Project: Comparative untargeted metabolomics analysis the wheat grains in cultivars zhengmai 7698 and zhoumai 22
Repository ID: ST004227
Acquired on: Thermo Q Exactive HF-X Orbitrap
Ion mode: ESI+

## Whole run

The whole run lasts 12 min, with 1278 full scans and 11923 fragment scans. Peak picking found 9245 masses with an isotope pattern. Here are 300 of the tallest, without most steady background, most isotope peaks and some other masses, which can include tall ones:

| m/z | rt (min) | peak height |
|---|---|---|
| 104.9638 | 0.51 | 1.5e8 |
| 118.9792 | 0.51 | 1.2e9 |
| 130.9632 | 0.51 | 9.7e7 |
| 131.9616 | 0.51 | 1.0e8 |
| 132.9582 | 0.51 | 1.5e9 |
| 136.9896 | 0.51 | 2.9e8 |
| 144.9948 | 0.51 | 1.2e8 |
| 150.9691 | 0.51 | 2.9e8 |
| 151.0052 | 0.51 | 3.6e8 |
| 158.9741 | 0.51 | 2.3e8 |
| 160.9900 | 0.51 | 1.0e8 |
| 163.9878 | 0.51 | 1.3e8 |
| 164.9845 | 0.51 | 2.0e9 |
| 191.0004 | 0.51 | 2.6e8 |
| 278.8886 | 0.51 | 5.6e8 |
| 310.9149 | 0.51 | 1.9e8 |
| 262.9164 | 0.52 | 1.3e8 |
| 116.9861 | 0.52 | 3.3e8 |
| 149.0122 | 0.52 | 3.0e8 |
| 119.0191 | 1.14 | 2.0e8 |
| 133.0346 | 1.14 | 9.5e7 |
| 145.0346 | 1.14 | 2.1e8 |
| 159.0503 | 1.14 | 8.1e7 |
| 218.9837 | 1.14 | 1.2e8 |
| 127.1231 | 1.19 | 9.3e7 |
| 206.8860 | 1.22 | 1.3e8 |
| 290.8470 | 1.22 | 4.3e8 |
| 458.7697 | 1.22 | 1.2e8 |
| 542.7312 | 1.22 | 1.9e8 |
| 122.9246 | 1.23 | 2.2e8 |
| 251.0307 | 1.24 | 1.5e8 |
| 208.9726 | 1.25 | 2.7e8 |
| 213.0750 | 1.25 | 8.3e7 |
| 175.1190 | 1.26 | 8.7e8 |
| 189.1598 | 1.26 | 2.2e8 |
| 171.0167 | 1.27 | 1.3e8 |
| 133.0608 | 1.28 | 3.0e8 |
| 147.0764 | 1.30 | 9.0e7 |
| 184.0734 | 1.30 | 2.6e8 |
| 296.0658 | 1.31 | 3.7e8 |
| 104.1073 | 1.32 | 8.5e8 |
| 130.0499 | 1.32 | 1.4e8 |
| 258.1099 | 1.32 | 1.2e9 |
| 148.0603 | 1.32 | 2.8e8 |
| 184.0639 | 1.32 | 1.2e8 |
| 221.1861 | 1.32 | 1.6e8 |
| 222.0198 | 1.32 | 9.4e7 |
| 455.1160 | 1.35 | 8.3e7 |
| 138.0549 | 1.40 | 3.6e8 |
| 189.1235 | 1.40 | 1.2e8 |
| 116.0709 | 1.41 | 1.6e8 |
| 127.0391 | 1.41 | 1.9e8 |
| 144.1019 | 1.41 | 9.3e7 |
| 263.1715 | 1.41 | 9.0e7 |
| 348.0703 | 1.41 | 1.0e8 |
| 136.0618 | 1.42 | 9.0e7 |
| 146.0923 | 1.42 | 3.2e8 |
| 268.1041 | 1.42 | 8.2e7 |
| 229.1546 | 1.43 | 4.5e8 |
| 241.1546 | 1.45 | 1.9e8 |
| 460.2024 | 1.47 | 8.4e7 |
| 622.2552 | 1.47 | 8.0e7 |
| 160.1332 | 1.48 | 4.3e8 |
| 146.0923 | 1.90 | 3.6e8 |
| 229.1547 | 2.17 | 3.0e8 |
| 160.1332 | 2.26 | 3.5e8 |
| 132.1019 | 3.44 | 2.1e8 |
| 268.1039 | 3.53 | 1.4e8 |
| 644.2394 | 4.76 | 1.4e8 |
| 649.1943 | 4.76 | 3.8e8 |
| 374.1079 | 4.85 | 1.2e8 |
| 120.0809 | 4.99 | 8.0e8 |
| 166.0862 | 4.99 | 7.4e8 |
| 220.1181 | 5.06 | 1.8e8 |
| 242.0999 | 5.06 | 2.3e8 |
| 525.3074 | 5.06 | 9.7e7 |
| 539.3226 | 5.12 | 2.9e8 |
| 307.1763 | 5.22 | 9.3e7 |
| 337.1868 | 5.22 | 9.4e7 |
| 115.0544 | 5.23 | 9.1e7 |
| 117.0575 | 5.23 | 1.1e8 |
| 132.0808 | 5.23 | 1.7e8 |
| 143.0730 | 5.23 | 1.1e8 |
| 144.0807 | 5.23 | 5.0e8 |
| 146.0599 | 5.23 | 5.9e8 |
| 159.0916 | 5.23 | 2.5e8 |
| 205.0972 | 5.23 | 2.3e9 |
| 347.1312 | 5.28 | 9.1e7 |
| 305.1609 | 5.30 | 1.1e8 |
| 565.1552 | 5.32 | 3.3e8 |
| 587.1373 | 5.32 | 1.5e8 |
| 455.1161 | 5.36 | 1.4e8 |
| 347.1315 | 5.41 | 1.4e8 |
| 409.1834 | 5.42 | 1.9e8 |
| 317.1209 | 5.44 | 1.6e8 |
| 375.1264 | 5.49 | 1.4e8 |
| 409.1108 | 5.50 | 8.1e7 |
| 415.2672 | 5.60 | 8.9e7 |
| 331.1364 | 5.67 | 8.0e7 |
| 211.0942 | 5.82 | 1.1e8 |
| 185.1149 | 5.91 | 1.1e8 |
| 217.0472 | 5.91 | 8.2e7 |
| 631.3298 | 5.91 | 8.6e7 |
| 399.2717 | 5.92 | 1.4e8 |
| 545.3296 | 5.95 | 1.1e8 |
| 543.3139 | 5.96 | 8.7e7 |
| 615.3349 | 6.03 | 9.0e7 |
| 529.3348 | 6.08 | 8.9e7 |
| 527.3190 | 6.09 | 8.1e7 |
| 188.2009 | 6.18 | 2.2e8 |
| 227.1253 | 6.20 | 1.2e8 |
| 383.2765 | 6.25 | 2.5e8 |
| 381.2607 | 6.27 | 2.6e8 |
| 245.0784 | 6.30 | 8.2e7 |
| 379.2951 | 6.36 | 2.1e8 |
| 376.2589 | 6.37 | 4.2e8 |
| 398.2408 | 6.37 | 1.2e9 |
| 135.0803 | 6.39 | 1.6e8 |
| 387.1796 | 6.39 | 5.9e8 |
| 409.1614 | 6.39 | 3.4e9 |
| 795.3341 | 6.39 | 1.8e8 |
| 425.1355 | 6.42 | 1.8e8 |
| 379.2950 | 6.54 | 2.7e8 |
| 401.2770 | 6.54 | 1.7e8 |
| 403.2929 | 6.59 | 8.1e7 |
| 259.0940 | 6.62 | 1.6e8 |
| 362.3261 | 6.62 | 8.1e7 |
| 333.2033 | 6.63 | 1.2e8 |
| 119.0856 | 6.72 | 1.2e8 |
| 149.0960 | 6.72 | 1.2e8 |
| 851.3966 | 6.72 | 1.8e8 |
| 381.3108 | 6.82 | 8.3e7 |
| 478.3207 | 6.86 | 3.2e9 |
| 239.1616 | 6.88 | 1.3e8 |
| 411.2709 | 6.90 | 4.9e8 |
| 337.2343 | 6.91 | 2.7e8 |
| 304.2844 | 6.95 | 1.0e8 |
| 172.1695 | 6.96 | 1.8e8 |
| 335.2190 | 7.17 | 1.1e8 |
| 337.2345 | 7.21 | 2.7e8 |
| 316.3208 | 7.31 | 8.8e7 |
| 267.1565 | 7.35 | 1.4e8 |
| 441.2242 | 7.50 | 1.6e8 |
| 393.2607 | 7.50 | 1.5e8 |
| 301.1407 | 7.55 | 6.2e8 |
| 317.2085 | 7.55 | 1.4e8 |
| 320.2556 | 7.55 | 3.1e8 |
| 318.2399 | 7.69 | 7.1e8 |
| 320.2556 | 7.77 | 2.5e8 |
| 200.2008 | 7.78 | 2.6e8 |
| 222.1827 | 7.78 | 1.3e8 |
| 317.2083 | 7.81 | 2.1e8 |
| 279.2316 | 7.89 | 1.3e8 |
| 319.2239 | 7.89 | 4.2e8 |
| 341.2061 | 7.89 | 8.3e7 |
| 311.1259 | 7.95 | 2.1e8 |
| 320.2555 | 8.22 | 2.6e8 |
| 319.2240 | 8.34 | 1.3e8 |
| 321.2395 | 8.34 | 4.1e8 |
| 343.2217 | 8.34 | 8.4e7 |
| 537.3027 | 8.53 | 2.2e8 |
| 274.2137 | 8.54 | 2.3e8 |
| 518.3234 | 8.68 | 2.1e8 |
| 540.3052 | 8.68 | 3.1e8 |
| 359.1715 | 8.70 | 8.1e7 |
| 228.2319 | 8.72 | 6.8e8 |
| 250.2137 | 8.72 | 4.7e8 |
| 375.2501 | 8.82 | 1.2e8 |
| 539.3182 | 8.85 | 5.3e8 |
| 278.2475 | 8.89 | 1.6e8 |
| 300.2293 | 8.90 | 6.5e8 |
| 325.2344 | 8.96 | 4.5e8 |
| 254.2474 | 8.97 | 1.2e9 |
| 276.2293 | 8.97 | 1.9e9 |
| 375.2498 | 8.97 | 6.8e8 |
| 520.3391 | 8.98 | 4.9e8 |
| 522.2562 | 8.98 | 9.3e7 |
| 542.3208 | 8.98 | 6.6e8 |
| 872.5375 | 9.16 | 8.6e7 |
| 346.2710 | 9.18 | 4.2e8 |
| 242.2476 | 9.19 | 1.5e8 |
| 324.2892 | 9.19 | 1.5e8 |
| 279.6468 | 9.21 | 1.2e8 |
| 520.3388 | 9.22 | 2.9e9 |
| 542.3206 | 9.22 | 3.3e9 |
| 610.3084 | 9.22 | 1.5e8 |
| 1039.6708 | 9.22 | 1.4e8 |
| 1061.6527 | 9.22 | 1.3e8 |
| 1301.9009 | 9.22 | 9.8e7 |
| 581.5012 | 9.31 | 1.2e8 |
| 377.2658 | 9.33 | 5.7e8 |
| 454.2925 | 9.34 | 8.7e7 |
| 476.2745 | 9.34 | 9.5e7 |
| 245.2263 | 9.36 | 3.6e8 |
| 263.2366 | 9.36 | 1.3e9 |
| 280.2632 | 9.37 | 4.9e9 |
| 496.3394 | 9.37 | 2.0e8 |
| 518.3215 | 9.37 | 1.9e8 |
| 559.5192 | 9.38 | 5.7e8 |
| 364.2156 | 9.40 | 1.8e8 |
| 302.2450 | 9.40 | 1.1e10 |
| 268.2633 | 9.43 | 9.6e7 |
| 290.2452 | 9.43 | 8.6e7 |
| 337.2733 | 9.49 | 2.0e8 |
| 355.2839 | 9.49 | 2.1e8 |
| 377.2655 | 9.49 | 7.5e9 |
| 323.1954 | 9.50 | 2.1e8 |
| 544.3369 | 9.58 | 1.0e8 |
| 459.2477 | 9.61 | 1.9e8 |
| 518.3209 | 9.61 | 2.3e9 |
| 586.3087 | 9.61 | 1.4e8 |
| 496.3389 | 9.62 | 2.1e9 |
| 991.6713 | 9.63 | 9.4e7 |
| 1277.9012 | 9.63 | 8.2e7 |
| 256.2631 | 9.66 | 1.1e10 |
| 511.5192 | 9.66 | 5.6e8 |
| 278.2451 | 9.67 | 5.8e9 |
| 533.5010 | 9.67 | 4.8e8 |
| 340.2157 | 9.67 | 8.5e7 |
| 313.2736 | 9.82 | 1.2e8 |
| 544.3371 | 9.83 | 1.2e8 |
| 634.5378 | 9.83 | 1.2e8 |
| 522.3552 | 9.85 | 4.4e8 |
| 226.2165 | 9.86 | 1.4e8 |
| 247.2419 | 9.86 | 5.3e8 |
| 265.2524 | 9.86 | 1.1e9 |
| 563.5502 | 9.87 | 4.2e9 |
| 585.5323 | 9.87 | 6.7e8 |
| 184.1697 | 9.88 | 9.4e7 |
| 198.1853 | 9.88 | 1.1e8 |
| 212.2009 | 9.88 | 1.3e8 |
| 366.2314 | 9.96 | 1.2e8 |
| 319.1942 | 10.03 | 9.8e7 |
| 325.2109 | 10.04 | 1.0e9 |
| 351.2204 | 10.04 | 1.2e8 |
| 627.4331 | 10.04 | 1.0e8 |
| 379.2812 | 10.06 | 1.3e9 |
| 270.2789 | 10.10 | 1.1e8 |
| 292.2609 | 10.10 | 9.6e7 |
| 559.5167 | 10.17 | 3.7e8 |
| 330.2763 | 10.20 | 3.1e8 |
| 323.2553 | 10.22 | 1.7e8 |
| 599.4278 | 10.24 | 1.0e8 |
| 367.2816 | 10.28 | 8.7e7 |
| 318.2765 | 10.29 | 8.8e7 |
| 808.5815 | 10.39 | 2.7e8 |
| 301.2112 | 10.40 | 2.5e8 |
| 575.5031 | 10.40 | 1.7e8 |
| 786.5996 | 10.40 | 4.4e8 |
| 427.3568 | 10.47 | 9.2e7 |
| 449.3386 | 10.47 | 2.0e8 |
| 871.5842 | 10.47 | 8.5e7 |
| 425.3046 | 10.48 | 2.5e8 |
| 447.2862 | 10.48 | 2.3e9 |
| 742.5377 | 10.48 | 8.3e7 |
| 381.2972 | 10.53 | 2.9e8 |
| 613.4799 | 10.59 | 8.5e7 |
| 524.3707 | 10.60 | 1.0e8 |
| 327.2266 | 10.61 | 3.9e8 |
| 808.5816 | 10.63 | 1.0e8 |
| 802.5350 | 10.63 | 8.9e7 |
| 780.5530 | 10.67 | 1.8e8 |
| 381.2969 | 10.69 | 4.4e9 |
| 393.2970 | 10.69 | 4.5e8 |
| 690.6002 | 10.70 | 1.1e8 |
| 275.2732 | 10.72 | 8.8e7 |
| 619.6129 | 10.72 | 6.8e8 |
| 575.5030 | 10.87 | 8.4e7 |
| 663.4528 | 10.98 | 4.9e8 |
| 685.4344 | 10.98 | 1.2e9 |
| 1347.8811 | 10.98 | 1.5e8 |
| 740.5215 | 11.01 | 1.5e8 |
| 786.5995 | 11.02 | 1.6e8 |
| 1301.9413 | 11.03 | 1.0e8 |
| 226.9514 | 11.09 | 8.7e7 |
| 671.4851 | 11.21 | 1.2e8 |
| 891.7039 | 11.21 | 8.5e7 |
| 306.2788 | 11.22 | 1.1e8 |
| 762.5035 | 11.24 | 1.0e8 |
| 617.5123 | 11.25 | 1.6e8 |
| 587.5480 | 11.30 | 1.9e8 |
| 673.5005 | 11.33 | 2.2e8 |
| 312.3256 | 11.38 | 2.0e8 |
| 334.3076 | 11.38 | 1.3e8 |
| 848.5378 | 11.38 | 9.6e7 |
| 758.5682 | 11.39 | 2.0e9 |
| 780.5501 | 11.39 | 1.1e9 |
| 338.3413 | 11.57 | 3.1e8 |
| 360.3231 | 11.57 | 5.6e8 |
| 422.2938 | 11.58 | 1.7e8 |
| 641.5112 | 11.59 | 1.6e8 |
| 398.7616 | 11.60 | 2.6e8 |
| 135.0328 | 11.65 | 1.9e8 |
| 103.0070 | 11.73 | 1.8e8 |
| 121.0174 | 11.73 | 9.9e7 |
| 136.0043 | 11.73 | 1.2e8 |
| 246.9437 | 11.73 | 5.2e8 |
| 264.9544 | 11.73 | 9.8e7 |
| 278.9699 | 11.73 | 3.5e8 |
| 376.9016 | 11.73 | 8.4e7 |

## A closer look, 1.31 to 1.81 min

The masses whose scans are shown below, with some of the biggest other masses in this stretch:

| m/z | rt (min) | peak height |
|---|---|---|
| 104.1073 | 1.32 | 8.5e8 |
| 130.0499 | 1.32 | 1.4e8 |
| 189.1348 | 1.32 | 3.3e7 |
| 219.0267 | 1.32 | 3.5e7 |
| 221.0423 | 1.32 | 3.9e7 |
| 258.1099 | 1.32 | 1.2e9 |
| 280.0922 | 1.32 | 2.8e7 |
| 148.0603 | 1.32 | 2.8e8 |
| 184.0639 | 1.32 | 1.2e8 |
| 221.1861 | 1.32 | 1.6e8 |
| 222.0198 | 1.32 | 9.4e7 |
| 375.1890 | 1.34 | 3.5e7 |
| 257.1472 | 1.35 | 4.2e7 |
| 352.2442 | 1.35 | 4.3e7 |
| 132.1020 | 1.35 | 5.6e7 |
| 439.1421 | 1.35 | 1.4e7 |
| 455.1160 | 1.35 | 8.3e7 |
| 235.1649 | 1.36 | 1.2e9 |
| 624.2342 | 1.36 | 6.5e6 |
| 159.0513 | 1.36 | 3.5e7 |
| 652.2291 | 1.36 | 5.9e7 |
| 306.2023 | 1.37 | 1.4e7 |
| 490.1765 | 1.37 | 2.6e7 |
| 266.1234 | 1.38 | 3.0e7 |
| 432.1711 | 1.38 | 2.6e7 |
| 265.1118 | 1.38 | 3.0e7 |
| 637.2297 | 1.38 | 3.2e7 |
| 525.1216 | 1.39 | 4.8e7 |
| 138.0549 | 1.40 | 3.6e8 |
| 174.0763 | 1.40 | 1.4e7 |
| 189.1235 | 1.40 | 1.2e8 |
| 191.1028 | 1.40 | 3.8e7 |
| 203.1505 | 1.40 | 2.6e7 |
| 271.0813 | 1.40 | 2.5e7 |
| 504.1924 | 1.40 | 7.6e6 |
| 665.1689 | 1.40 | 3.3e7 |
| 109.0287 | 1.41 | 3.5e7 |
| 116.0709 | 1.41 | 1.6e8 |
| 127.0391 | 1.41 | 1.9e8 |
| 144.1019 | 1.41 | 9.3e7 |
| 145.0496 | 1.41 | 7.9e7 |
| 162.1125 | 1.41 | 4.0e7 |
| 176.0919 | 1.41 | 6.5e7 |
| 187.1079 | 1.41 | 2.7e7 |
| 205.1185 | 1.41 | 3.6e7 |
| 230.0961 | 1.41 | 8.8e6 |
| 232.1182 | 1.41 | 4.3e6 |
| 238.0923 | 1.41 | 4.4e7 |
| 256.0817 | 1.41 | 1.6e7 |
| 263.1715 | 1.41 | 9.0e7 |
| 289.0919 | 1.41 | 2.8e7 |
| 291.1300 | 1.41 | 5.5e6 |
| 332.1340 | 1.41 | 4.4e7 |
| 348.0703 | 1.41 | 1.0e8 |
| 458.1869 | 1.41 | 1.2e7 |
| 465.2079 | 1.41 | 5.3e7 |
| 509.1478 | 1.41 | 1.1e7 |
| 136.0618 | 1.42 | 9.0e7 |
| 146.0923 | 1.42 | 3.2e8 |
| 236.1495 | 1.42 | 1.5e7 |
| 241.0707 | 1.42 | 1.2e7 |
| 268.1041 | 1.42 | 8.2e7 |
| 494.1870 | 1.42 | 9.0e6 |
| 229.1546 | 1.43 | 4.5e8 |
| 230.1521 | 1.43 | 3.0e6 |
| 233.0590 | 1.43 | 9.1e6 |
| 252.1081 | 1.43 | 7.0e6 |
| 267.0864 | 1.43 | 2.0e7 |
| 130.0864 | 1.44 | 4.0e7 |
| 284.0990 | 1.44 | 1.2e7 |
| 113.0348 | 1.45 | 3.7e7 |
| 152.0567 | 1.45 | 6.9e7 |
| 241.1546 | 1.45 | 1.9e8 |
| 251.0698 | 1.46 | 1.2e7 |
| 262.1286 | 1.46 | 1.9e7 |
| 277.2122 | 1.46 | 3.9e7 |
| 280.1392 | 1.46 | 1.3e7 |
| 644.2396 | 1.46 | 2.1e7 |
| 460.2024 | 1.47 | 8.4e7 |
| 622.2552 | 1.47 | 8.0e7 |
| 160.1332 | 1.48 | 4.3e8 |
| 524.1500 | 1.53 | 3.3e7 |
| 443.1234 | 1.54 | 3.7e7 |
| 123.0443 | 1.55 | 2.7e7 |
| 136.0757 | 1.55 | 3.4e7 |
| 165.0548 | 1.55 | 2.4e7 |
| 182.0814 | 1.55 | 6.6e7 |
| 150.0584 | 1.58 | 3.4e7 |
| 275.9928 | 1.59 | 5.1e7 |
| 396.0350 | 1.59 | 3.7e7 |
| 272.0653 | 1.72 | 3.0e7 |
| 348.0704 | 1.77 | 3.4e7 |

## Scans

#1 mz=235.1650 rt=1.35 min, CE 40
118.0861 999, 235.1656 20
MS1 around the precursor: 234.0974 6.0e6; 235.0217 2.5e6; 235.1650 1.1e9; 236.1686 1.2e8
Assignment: Best ion formula, uncertain: C10H23N2O4+. Estimated probability 0.62.
Peaks: 235.1656 C10H23N2O4+ precursor; 118.0861 C5H12NO2+

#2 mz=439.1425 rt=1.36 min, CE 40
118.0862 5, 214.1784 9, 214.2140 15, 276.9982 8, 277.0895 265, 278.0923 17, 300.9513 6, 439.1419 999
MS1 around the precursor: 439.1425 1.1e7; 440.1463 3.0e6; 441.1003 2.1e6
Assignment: Likely formula C15H28O13 ([M+Na]+, ion C15H28NaO13+). This scan alone may not settle the call. Estimated probability 0.91.
Peaks: 439.1419 C15H28NaO13+ precursor; 277.0895 C9H18NaO8+

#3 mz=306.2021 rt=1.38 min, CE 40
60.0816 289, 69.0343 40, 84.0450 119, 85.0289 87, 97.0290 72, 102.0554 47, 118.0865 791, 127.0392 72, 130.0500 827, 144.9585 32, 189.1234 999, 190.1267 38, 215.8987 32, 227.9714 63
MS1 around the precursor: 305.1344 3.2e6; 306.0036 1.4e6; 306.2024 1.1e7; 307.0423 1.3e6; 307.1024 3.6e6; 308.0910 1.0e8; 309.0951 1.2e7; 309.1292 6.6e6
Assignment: By mass alone: 130.0500 C5H8NO3+, 118.0865 C5H12NO2+, 97.0290 C5H5O2+, 85.0289 C4H5O2+, 84.0450 C4H6NO+, 60.0816 C3H10N+. No formula scored well. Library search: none.

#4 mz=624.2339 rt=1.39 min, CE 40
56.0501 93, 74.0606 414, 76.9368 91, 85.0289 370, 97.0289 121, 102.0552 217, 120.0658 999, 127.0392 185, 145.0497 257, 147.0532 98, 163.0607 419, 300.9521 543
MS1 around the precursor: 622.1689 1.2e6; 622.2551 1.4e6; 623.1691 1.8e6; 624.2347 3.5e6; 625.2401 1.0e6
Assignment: By mass alone: 127.0392 C6H7O3+, 120.0658 C4H10NO3+, 102.0552 C4H8NO2+, 97.0289 C5H5O2+, 85.0289 C4H5O2+, 74.0606 C3H8NO+, 56.0501 C3H6N+. Tentative formulas, best first: C26H44NO12P2+ 0.35. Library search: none.

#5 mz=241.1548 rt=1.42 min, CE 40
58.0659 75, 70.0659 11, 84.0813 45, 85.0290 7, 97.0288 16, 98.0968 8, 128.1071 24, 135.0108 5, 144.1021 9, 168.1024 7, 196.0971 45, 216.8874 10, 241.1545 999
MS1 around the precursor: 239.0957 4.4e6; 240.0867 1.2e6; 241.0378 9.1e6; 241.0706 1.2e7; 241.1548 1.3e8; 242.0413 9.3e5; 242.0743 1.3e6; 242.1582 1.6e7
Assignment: The ion is C12H21N2O3+. Estimated probability 1.00.
Peaks: 241.1545 C12H21N2O3+ precursor; 196.0971 C10H14NO3+ (loss of C2H7N); 168.1024 C9H14NO2+ (loss of C3H7NO); 144.1021 C7H14NO2+ (loss of C5H7NO); 128.1071 C7H14NO+; 98.0968 C6H12N+; 97.0288 C5H5O2+; 85.0290 C4H5O2+; 84.0813 C5H10N+; 70.0659 C4H8N+; 58.0659 C3H8N+

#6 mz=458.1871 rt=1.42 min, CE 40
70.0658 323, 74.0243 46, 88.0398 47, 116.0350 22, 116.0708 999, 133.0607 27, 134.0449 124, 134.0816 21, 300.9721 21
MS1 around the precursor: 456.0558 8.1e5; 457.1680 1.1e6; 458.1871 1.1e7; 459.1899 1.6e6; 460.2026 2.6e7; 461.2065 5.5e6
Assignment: The ion is C17H32NO13+. Estimated probability 0.97.
Peaks: 134.0449 C4H8NO4+; 116.0708 C5H10NO2+; 88.0398 C3H6NO2+; 74.0243 C2H4NO2+; 70.0658 C4H8N+

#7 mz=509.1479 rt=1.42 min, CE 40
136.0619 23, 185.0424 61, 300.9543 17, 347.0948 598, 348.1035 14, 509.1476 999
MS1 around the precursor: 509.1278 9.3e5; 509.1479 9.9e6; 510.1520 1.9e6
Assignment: Likely formula C18H30O15 ([M+Na]+, ion C18H30NaO15+). Estimated probability 0.85. Likely class: Organooxygen compounds.
Peaks: 509.1476 C18H30NaO15+ precursor; 347.0948 C12H20NaO10+; 185.0424 C6H10NaO5+

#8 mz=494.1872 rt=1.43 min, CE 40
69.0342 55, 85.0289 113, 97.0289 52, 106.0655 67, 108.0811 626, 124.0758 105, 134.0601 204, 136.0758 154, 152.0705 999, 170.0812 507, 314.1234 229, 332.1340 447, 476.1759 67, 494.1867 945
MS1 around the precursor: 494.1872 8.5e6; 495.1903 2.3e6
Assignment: The ion is C20H32NO13+. Estimated probability 1.00.
Peaks: 494.1867 C20H32NO13+ precursor; 476.1759 C20H30NO12+ (loss of H2O); 332.1340 C14H22NO8+; 314.1234 C14H20NO7+; 170.0812 C8H12NO3+; 152.0705 C8H10NO2+; 136.0758 C8H10NO+; 134.0601 C8H8NO+; 124.0758 C7H10NO+; 108.0811 C7H10N+; 106.0655 C7H8N+; 97.0289 C5H5O2+; 85.0289 C4H5O2+; 69.0342 C4H5O+

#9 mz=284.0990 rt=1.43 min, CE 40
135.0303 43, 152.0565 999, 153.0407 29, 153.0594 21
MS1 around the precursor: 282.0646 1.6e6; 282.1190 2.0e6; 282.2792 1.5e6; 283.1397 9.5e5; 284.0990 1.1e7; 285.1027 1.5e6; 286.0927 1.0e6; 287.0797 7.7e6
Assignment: Likely formula C10H13N5O5 ([M+H]+, ion C10H14N5O5+). Estimated probability 1.00.
Peaks: 152.0565 C5H6N5O+; 135.0303 C5H3N4O+
Possible structures for C10H13N5O5 [M+H]+ (probability): Guanosine, Nc1nc2c(ncn2C2OC(CO)C(O)C2O)c(=O)[nH]1 (0.22); none of these (0.78)

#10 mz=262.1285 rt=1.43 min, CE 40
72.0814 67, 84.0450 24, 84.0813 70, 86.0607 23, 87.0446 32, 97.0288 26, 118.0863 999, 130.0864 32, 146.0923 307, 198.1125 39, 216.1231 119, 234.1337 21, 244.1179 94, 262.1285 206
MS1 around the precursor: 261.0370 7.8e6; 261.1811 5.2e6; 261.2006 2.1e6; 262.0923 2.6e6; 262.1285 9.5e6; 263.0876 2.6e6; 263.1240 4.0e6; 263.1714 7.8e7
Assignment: The ion is C11H20NO6+. Estimated probability 0.99. Likely class: Carboxylic acids and derivatives.
Peaks: 262.1285 C11H20NO6+ precursor; 244.1179 C11H18NO5+ (loss of H2O); 216.1231 C10H18NO4+ (loss of CH2O2); 118.0863 C5H12NO2+; 84.0813 C5H10N+; 72.0814 C4H10N+
Possible structures for C11H21NO7 [M+H-H2O]+ (probability): CC(C)C(NCC(=O)C(O)C(O)C(O)CO)C(=O)O (0.07); Fructosyl valine, CC(C)C(NC1(CO)OC(CO)C(O)C1O)C(=O)O (0.06); N-(1-Deoxy-1-fructosyl)valine, CC(C)C(NCC1(O)OC(CO)C(O)C1O)C(=O)O (0.05); none of these (0.82)

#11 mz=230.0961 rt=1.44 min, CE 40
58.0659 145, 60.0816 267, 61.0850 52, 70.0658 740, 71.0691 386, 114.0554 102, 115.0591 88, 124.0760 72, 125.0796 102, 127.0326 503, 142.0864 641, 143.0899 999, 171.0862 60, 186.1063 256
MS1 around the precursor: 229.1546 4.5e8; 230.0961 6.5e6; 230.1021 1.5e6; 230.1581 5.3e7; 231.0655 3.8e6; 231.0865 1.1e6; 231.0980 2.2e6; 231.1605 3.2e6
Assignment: By mass alone: 124.0760 C7H10NO+, 114.0554 C5H8NO2+, 70.0658 C4H8N+, 60.0816 C3H10N+, 58.0659 C3H8N+. Commonly read as 70.0658 (proline immonium), though other structures fit. No formula scored well. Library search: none. The spectrum may be mixed.

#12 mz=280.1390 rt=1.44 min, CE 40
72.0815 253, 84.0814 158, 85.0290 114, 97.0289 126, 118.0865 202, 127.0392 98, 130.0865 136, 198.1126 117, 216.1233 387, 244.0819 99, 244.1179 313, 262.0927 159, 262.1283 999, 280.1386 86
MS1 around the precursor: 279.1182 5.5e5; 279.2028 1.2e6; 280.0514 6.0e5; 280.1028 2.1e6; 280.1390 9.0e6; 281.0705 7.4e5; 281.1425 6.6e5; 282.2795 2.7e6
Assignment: Likely formula C11H21NO7 ([M+H]+, ion C11H22NO7+). Estimated probability 0.97. Likely class: Carboxylic acids and derivatives.
Peaks: 280.1386 C11H22NO7+ precursor; 262.1283 C11H20NO6+ (loss of H2O); 244.1179 C11H18NO5+ (loss of 2 H2O); 216.1233 C10H18NO4+ (loss of CH2O2 + H2O); 198.1126 C10H16NO3+; 130.0865 C6H12NO2+; 127.0392 C6H7O3+; 118.0865 C5H12NO2+; 97.0289 C5H5O2+; 85.0290 C4H5O2+; 84.0814 C5H10N+; 72.0815 C4H10N+
Possible structures for C11H21NO7 [M+H]+ (probability): N-(1-Deoxy-1-fructosyl)valine, CC(C)C(NCC1(O)OC(CO)C(O)C1O)C(=O)O (0.08); CC(C)C(NCC(=O)C(O)C(O)C(O)CO)C(=O)O (0.08); N-(1-deoxy-fructopyranos-1-yl)-valine betaine, CC(C)C(NCC1(O)OCC(O)C(O)C1O)C(=O)O (0.07); none of these (0.77)

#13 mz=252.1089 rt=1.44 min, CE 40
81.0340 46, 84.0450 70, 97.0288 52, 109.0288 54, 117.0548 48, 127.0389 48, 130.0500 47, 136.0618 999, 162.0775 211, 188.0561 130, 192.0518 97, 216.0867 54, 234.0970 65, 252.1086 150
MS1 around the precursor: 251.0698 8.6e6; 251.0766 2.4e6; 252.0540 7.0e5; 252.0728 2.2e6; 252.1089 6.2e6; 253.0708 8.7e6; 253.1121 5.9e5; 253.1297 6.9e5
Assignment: [M+H]+ of C10H13N5O3; a weak lead is Deoxyadenosine, Nc1ncnc2c1ncn2C1CC(O)C(CO)O1 or something close to it. Estimated probability 0.66.
Peaks: 252.1086 C10H14N5O3+ precursor; 192.0518 C7H6N5O2+ (loss of C3H8O); 162.0775 C7H8N5+ (loss of C3H6O3); 136.0618 C5H6N5+; 130.0500 C5H8NO3+; 127.0389 C6H7O3+; 117.0548 C5H9O3+; 109.0288 C6H5O2+; 97.0288 C5H5O2+; 84.0450 C4H6NO+; 81.0340 C5H5O+

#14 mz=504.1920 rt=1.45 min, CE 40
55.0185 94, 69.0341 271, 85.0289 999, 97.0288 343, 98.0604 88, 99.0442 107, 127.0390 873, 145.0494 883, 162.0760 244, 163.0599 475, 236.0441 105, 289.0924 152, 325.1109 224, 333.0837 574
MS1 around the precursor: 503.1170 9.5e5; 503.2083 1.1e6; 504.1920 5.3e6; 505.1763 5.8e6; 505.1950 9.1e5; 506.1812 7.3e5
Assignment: Elutes with scan 7, and together they fit one molecule, C18H30O15, as [M+Na]+ there and [M+NH4]+ here. So this ion is probably C18H34NO15+.
Peaks: 163.0599 C6H11O5+; 162.0760 C6H12NO4+; 145.0494 C6H9O4+; 127.0390 C6H7O3+; 99.0442 C5H7O2+; 97.0288 C5H5O2+; 85.0289 C4H5O2+; 69.0341 C4H5O+; 55.0185 C3H3O+

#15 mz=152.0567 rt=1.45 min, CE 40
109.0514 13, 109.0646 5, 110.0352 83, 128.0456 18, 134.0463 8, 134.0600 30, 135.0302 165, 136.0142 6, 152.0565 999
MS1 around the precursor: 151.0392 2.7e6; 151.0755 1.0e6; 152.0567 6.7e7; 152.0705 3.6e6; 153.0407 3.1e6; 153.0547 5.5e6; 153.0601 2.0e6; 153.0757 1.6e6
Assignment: [M+H]+, C5H5N5O, Nc1nc(O)c2[nH]cnc2n1, guanine [level 2].
Peaks: 152.0565 C5H6N5O+ precursor; 135.0302 C5H3N4O+ (loss of NH3); 134.0463 C5H4N5+ (loss of H2O); 110.0352 C4H4N3O+ (loss of CH2N2); 109.0514 C4H5N4+ (loss of HNCO)

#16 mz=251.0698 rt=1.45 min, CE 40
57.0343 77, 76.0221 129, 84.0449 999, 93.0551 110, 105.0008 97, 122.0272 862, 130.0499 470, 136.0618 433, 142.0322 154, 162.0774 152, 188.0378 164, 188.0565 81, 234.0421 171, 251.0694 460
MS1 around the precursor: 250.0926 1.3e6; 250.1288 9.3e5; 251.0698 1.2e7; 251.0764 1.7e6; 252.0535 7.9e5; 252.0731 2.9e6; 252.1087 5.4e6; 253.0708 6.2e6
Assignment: Formula C8H14N2O5S, ion [M+H]+. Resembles gamma-Glutamylcysteine (C(N)(CCC(=O)NC(CS)C(=O)O)C(=O)O) but not peak for peak; possibly an isomer.
Peaks: 251.0694 C8H15N2O5S+ precursor; 188.0378 C7H10NO3S+ (loss of CH5NO2); 142.0322 C6H8NOS+; 130.0499 C5H8NO3+; 122.0272 C3H8NO2S+; 105.0008 C3H5O2S+; 84.0449 C4H6NO+; 76.0221 C2H6NS+

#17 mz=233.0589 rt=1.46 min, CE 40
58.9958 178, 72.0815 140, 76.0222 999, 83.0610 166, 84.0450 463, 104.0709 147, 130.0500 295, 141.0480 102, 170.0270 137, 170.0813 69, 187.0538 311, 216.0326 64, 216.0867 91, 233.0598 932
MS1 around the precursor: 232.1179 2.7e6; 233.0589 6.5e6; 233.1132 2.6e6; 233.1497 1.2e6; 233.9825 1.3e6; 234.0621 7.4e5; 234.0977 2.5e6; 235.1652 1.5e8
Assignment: The ion is C8H13N2O4S+. Estimated probability 1.00.
Peaks: 233.0598 C8H13N2O4S+ precursor; 216.0326 C8H10NO4S+ (loss of NH3); 187.0538 C7H11N2O2S+ (loss of CH2O2); 170.0813 C8H12NO3+ (loss of HNOS); 170.0270 C7H8NO2S+ (loss of CH5NO2); 141.0480 C6H9N2S+ (loss of C2H4O4); 130.0500 C5H8NO3+; 104.0709 C4H10NO2+; 84.0450 C4H6NO+; 83.0610 C4H7N2+; 76.0222 C2H6NS+; 72.0815 C4H10N+; 58.9958 C2H3S+

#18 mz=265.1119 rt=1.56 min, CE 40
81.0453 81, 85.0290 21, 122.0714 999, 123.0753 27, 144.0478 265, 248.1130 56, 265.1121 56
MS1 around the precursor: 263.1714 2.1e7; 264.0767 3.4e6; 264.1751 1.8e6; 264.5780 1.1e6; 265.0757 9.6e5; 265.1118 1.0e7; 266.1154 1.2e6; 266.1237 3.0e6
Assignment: The ion is C12H17N4OS+. Estimated probability 1.00.
Peaks: 265.1121 C12H17N4OS+ precursor; 144.0478 C6H10NOS+; 122.0714 C6H8N3+; 81.0453 C4H5N2+

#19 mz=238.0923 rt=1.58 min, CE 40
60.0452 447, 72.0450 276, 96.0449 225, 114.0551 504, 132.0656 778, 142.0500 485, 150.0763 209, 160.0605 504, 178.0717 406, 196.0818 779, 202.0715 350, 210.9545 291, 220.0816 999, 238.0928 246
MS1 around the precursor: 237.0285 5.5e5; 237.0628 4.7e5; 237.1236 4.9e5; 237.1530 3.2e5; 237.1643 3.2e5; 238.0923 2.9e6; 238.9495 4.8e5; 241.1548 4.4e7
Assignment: Likely formula C8H15NO7 ([M+H]+, ion C8H16NO7+). Estimated probability 0.97.
Peaks: 238.0928 C8H16NO7+ precursor; 220.0816 C8H14NO6+ (loss of H2O); 202.0715 C8H12NO5+ (loss of 2 H2O); 196.0818 C6H14NO6+ (loss of C2H2O); 178.0717 C6H12NO5+ (loss of C2H4O2); 160.0605 C6H10NO4+ (loss of C2H6O3); 150.0763 C5H12NO4+ (loss of C3H4O3); 142.0500 C6H8NO3+; 132.0656 C5H10NO3+; 114.0551 C5H8NO2+; 96.0449 C5H6NO+; 72.0450 C3H6NO+; 60.0452 C2H6NO+
Possible structures for C8H15NO7 [M+H]+ (probability): N-acetyl-glucosaminic acid, CC(=O)NC(C(=O)O)C(O)C(O)C(O)CO (0.27); CC(=O)OC(C(N)C(=O)O)C(O)C(O)CO (in silico) (0.04); CC(=O)OC(C(O)CO)C(O)C(N)C(=O)O (in silico) (0.04); none of these (0.65)

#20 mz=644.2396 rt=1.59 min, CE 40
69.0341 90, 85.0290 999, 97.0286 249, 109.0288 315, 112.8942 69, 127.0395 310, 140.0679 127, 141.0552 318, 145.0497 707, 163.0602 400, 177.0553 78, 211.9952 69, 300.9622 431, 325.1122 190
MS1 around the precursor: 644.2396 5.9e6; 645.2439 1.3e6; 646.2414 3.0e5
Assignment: Likely formula C25H38O18 ([M+NH4]+, ion C25H42NO18+). Estimated probability 0.96.
Peaks: 325.1122 C12H21O10+; 177.0553 C10H9O3+; 163.0602 C6H11O5+; 145.0497 C6H9O4+; 141.0552 C7H9O3+; 127.0395 C6H7O3+; 109.0288 C6H5O2+; 97.0286 C5H5O2+; 85.0290 C4H5O2+; 69.0341 C4H5O+
Possible structures for C25H38O18 [M+NH4]+ (probability): COc1cc(O)ccc1OC1OC(COC2OC(COC3OC(CO)C(O)C(O)C3O)C(O)C(O)C2O)C(O)C(O)C1O (0.07); COc1cc(OC2OC(COC3OC(COC4OC(CO)C(O)C(O)C4O)C(O)C(O)C3O)C(O)C(O)C2O)ccc1O (0.07); COc1ccc(OC2OC(COC3OC(COC4OC(CO)C(O)C(O)C4O)C(O)C(O)C3O)C(O)C(O)C2O)cc1O (0.06); none of these (0.80)

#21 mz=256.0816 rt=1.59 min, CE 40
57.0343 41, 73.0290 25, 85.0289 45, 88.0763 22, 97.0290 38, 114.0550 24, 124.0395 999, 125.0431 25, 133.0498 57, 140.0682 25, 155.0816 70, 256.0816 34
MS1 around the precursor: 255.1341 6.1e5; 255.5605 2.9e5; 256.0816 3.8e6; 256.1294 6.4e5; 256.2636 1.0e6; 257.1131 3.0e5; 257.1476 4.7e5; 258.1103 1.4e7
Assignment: Tentatively ribosylnicotinic acid, O=C([O-])c1ccc[n+](C2OC(CO)C(O)C2O)c1 (C11H13NO6, [M+H]+). Estimated probability 0.68.
Peaks: 256.0816 C11H14NO6+ precursor; 133.0498 C5H9O4+; 124.0395 C6H6NO2+; 85.0289 C4H5O2+; 57.0343 C3H5O+
Possible structures for C11H13NO6 [M+H]+ (probability): ribosylnicotinic acid, O=C([O-])c1ccc[n+](C2OC(CO)C(O)C2O)c1 (0.68); O=C([O-])c1ccc[n+](C2OCC(O)C(O)C2O)c1 (0.06); none of these (0.26)

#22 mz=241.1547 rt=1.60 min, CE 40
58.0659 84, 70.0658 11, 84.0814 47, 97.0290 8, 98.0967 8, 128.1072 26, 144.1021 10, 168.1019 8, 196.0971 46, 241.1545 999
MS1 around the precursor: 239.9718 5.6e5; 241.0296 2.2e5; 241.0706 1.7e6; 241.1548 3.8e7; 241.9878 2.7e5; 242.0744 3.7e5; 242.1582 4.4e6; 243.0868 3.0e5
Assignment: The ion is C12H21N2O3+. Estimated probability 1.00.
Peaks: 241.1545 C12H21N2O3+ precursor; 196.0971 C10H14NO3+ (loss of C2H7N); 168.1019 C9H14NO2+ (loss of C3H7NO); 144.1021 C7H14NO2+ (loss of C5H7NO); 128.1072 C7H14NO+; 98.0967 C6H12N+; 97.0290 C5H5O2+; 84.0814 C5H10N+; 70.0658 C4H8N+; 58.0659 C3H8N+

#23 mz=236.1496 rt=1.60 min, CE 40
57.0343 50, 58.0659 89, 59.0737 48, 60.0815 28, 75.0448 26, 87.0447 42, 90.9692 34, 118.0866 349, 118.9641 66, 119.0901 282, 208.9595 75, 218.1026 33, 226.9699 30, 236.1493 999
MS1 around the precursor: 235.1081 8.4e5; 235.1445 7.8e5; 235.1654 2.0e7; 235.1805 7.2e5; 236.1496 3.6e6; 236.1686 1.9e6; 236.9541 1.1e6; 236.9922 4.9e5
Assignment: Best ion formula, uncertain: C10H22NO5+. Estimated probability 0.55.
Peaks: 236.1493 C10H22NO5+ precursor; 118.0866 C5H12NO2+; 87.0447 C4H7O2+; 75.0448 C3H7O2+; 60.0815 C3H10N+; 58.0659 C3H8N+; 57.0343 C3H5O+

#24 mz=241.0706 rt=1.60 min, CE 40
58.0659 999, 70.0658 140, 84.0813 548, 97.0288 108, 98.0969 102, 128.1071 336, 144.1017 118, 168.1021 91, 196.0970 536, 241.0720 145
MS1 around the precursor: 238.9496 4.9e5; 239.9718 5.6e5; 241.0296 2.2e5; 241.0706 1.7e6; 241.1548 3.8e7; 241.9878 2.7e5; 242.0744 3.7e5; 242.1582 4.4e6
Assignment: By mass alone: 97.0288 C5H5O2+, 70.0658 C4H8N+, 58.0659 C3H8N+. No formula scored well. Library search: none. The spectrum may be mixed.

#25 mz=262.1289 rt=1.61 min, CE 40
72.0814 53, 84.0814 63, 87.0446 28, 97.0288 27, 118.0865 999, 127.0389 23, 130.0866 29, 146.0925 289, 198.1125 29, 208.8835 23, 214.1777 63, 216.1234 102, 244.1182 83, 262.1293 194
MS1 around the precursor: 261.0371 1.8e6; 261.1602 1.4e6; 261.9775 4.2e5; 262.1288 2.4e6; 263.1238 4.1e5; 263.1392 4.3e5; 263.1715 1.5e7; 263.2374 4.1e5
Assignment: Comes out with scan 12, and together they fit one molecule, C11H21NO7, as [M+H]+ there and [M+H-H2O]+ here. That would make the ion C11H20NO6+.
Peaks: 262.1293 C11H20NO6+ precursor; 244.1182 C11H18NO5+ (loss of H2O); 216.1234 C10H18NO4+ (loss of CH2O2); 118.0865 C5H12NO2+; 84.0814 C5H10N+; 72.0814 C4H10N+

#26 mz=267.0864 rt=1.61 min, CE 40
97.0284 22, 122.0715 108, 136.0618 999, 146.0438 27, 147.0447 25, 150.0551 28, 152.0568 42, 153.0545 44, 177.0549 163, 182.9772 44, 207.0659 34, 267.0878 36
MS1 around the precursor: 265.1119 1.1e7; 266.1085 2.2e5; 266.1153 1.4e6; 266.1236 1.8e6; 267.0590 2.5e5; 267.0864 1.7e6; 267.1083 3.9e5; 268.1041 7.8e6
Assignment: Best ion formula, uncertain: C13H15O6+. Another ion of the same compound would help confirm this. Some main peaks are unassigned, so the spectrum may be mixed.

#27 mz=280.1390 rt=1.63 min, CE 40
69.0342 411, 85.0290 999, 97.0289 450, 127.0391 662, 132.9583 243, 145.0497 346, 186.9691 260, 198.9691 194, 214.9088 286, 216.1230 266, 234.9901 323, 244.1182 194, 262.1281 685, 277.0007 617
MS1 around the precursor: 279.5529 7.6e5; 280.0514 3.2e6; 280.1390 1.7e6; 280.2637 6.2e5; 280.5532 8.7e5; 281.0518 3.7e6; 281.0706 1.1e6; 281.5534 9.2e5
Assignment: Likely formula C11H21NO7 ([M+H]+, ion C11H22NO7+). Estimated probability 0.75. The spectrum may be mixed.
Peaks: 262.1281 C11H20NO6+ (loss of H2O); 244.1182 C11H18NO5+ (loss of 2 H2O); 216.1230 C10H18NO4+ (loss of CH2O2 + H2O); 145.0497 C6H9O4+; 127.0391 C6H7O3+; 97.0289 C5H5O2+; 85.0290 C4H5O2+; 69.0342 C4H5O+

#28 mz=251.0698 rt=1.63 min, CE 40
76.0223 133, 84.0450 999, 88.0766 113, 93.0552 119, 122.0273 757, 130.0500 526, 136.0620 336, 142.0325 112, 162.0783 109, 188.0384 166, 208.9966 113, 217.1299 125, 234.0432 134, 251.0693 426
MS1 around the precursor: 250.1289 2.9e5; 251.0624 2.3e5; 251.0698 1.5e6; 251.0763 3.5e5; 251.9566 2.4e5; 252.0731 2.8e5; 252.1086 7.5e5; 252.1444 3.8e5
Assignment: C8H14N2O5S, [M+H]+: gamma-Glutamylcysteine or an isomer (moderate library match). NC(CCC(=O)NC(CS)C(=O)O)C(=O)O.
Peaks: 251.0693 C8H15N2O5S+ precursor; 234.0432 C8H12NO5S+ (loss of NH3); 188.0384 C7H10NO3S+ (loss of CH5NO2); 142.0325 C6H8NOS+; 130.0500 C5H8NO3+; 122.0273 C3H8NO2S+; 84.0450 C4H6NO+; 76.0223 C2H6NS+

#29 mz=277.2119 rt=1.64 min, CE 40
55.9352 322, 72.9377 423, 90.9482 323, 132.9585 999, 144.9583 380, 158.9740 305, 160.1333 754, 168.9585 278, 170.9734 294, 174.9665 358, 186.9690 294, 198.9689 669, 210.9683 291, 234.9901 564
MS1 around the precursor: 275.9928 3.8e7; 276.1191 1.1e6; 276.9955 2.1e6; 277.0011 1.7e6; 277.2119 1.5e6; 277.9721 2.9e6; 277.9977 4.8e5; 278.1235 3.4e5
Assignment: No formula scored well. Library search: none. The spectrum may be mixed.

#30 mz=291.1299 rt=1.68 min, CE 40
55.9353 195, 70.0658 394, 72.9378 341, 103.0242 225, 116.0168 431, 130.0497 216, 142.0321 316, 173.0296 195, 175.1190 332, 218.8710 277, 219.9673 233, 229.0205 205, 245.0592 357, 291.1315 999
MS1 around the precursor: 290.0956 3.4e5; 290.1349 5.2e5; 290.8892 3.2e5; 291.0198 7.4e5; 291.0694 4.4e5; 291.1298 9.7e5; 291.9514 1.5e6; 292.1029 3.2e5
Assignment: By mass alone: 130.0497 C5H8NO3+, 70.0658 C4H8N+. Commonly read as 70.0658 (proline immonium), though other structures fit. No formula scored well. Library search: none. The spectrum may be mixed.

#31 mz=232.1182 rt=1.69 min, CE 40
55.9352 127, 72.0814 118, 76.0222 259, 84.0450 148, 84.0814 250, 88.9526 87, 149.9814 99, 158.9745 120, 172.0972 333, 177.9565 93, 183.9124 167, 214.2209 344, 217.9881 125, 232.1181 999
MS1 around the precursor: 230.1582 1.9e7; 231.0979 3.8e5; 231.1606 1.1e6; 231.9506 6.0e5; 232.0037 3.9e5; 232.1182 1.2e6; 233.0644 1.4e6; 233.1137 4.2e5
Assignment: Best ion formula, uncertain: C10H18NO5+. This scan alone may not settle the call. The spectrum may be mixed.

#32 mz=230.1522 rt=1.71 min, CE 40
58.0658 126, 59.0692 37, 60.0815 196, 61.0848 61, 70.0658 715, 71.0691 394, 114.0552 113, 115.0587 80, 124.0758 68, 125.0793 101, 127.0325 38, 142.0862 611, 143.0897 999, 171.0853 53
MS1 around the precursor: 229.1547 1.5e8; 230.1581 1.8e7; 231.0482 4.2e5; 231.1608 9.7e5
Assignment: By mass alone: 70.0658 C4H8N+, 60.0815 C3H10N+, 58.0658 C3H8N+. Commonly read as 70.0658 (proline immonium), though other structures fit. No formula scored well. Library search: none. The spectrum may be mixed.

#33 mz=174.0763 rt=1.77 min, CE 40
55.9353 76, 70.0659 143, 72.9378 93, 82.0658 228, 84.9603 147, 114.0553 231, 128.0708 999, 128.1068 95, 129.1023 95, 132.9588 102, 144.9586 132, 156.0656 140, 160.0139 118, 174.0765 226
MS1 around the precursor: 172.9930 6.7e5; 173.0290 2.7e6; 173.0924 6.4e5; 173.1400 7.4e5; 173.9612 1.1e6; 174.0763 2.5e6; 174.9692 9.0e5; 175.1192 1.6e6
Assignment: The ion is C7H12NO4+. Estimated probability 1.00. Likely class: Carboxylic acids and derivatives.
Peaks: 174.0765 C7H12NO4+ precursor; 156.0656 C7H10NO3+ (loss of H2O); 128.0708 C6H10NO2+ (loss of CH2O2); 114.0553 C5H8NO2+ (loss of C2H4O2); 82.0658 C5H8N+ (loss of C2H4O4); 70.0659 C4H8N+
Possible structures for C7H11NO4 [M+H]+ (probability): ACPD, NC1(C(=O)O)CCC(C(=O)O)C1 (0.10); 2-aminohept-3-enedioic acid, NC(C=CCCC(=O)O)C(=O)O (0.03); none of these (0.87)

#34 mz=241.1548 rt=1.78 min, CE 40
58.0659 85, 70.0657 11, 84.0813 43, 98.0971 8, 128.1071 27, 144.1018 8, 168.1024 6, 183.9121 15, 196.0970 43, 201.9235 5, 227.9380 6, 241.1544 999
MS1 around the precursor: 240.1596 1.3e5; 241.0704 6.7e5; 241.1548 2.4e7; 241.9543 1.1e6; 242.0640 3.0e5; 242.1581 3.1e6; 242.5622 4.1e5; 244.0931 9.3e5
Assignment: The ion is C12H21N2O3+. Estimated probability 1.00.
Peaks: 241.1544 C12H21N2O3+ precursor; 196.0970 C10H14NO3+ (loss of C2H7N); 168.1024 C9H14NO2+ (loss of C3H7NO); 144.1018 C7H14NO2+ (loss of C5H7NO); 128.1071 C7H14NO+; 98.0971 C6H12N+; 84.0813 C5H10N+; 70.0657 C4H8N+; 58.0659 C3H8N+

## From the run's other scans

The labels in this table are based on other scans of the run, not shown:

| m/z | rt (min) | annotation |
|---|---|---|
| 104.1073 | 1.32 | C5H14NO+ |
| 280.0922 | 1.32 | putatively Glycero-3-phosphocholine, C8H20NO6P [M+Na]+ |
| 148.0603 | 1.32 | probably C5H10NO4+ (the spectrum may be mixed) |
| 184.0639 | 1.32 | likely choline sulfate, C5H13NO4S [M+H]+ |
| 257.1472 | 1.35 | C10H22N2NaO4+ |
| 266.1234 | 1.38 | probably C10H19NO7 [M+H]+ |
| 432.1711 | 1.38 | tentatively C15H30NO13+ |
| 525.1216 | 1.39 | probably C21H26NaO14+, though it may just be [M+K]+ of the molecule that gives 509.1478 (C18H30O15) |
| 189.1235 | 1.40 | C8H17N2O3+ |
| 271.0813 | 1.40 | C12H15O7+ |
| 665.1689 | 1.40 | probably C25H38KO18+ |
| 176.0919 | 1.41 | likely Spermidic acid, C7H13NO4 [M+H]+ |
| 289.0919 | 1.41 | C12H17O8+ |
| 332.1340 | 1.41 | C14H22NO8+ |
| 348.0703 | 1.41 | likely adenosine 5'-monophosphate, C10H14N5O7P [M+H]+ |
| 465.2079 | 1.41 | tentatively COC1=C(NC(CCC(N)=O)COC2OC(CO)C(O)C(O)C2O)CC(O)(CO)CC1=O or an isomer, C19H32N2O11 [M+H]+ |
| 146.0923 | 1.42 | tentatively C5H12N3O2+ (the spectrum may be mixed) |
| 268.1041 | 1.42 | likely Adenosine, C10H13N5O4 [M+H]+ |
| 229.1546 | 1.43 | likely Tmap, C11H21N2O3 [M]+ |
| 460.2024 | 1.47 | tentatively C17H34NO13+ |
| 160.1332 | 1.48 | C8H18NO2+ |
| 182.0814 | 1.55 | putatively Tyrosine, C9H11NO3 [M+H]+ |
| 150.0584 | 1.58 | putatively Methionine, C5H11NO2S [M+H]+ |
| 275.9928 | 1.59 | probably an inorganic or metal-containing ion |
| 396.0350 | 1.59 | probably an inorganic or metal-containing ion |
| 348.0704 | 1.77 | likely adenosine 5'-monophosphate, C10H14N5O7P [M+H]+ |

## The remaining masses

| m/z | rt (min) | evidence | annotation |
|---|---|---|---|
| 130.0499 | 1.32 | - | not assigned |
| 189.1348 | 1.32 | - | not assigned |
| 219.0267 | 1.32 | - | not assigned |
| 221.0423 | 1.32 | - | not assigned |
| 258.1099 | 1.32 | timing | probably [M+H]+ of the molecule that gives 280.0922 (putatively Glycero-3-phosphocholine) |
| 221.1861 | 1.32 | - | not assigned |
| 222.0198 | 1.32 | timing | probably [M+K]+ of the molecule that gives 184.0639 (likely choline sulfate) |
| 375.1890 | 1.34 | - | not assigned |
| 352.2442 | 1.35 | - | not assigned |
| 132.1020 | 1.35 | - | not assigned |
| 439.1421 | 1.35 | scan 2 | probably C15H28O13 [M+Na]+ |
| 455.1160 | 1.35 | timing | probably [M+K]+ of the molecule that gives 439.1421 (C15H28O13) |
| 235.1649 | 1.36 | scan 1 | tentatively C10H23N2O4+ |
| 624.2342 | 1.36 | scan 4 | not assigned |
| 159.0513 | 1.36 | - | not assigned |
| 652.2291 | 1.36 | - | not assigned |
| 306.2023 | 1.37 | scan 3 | not assigned |
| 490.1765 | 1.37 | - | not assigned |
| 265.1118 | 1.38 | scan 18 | C12H17N4OS+ |
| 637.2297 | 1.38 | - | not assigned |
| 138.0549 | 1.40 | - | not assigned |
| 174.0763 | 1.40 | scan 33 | C7H12NO4+ |
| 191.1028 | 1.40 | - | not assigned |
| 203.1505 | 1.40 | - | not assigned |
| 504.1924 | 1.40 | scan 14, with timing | probably [M+NH4]+ of the molecule that gives 509.1478 (C18H30O15) |
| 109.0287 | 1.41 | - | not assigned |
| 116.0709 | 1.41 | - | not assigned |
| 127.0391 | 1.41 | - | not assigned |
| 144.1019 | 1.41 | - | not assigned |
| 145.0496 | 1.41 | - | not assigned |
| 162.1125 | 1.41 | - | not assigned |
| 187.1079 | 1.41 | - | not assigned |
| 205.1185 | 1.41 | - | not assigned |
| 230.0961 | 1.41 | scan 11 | not assigned |
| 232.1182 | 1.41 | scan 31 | tentatively C10H18NO5+ (the spectrum may be mixed) |
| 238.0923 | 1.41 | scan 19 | probably C8H15NO7 [M+H]+ |
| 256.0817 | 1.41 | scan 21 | tentatively ribosylnicotinic acid, C11H13NO6 [M+H]+ |
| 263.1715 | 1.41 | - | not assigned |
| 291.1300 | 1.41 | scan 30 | not assigned |
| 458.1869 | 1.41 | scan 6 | C17H32NO13+ |
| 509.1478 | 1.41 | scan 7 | probably C18H30O15 [M+Na]+ |
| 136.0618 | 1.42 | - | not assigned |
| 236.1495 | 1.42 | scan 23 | tentatively C10H22NO5+ |
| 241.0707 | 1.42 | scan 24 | not assigned |
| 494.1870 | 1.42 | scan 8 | C20H32NO13+ |
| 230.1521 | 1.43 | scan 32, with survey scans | probably an isotope peak of 229.1546 |
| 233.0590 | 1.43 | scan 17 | C8H13N2O4S+ |
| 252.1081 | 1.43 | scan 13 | tentatively Deoxyadenosine or an isomer, C10H13N5O3 [M+H]+ |
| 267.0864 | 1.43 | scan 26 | tentatively C13H15O6+ (the spectrum may be mixed) |
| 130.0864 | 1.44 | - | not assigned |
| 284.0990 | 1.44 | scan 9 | probably C10H13N5O5 [M+H]+ |
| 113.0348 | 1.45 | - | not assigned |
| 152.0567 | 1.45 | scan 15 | putatively guanine, C5H5N5O [M+H]+ |
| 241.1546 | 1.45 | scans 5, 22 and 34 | C12H21N2O3+ |
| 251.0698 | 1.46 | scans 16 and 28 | tentatively gamma-Glutamylcysteine or an isomer, C8H14N2O5S [M+H]+ |
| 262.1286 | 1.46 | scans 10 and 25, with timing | probably [M+H-H2O]+ of the molecule that gives 280.1392 (C11H21NO7) |
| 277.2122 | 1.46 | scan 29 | not assigned |
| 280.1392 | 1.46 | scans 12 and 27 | probably C11H21NO7 [M+H]+ |
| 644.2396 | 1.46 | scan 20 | probably C25H38O18 [M+NH4]+ |
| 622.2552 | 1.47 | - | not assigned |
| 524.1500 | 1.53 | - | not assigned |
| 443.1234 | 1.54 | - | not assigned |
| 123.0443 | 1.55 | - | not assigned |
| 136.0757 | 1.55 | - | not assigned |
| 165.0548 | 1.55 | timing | probably [M+H-NH3]+ of the molecule that gives 182.0814 (putatively Tyrosine) |
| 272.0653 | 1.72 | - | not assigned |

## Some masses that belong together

- At 1.32 min, 2 masses probably come from one molecule, putatively Glycero-3-phosphocholine (C8H20NO6P): 280.0922 [M+Na]+ and 258.1099 [M+H]+.
- At 1.32 min, 2 masses probably come from one molecule, likely choline sulfate (C5H13NO4S): 184.0639 [M+H]+ and 222.0198 [M+K]+.
- At 1.35 min, 2 masses probably come from one molecule, C15H28O13: 439.1421 [M+Na]+ and 455.1160 [M+K]+.
- At 1.41 min, 2 masses probably come from one molecule, C18H30O15: 509.1478 [M+Na]+ and 504.1924 [M+NH4]+.
- At 1.46 min, 2 masses probably come from one molecule, C11H21NO7: 280.1392 [M+H]+ and 262.1286 [M+H-H2O]+.
- At 1.55 min, 2 masses probably come from one molecule, putatively Tyrosine (C9H11NO3): 182.0814 [M+H]+ and 165.0548 [M+H-NH3]+.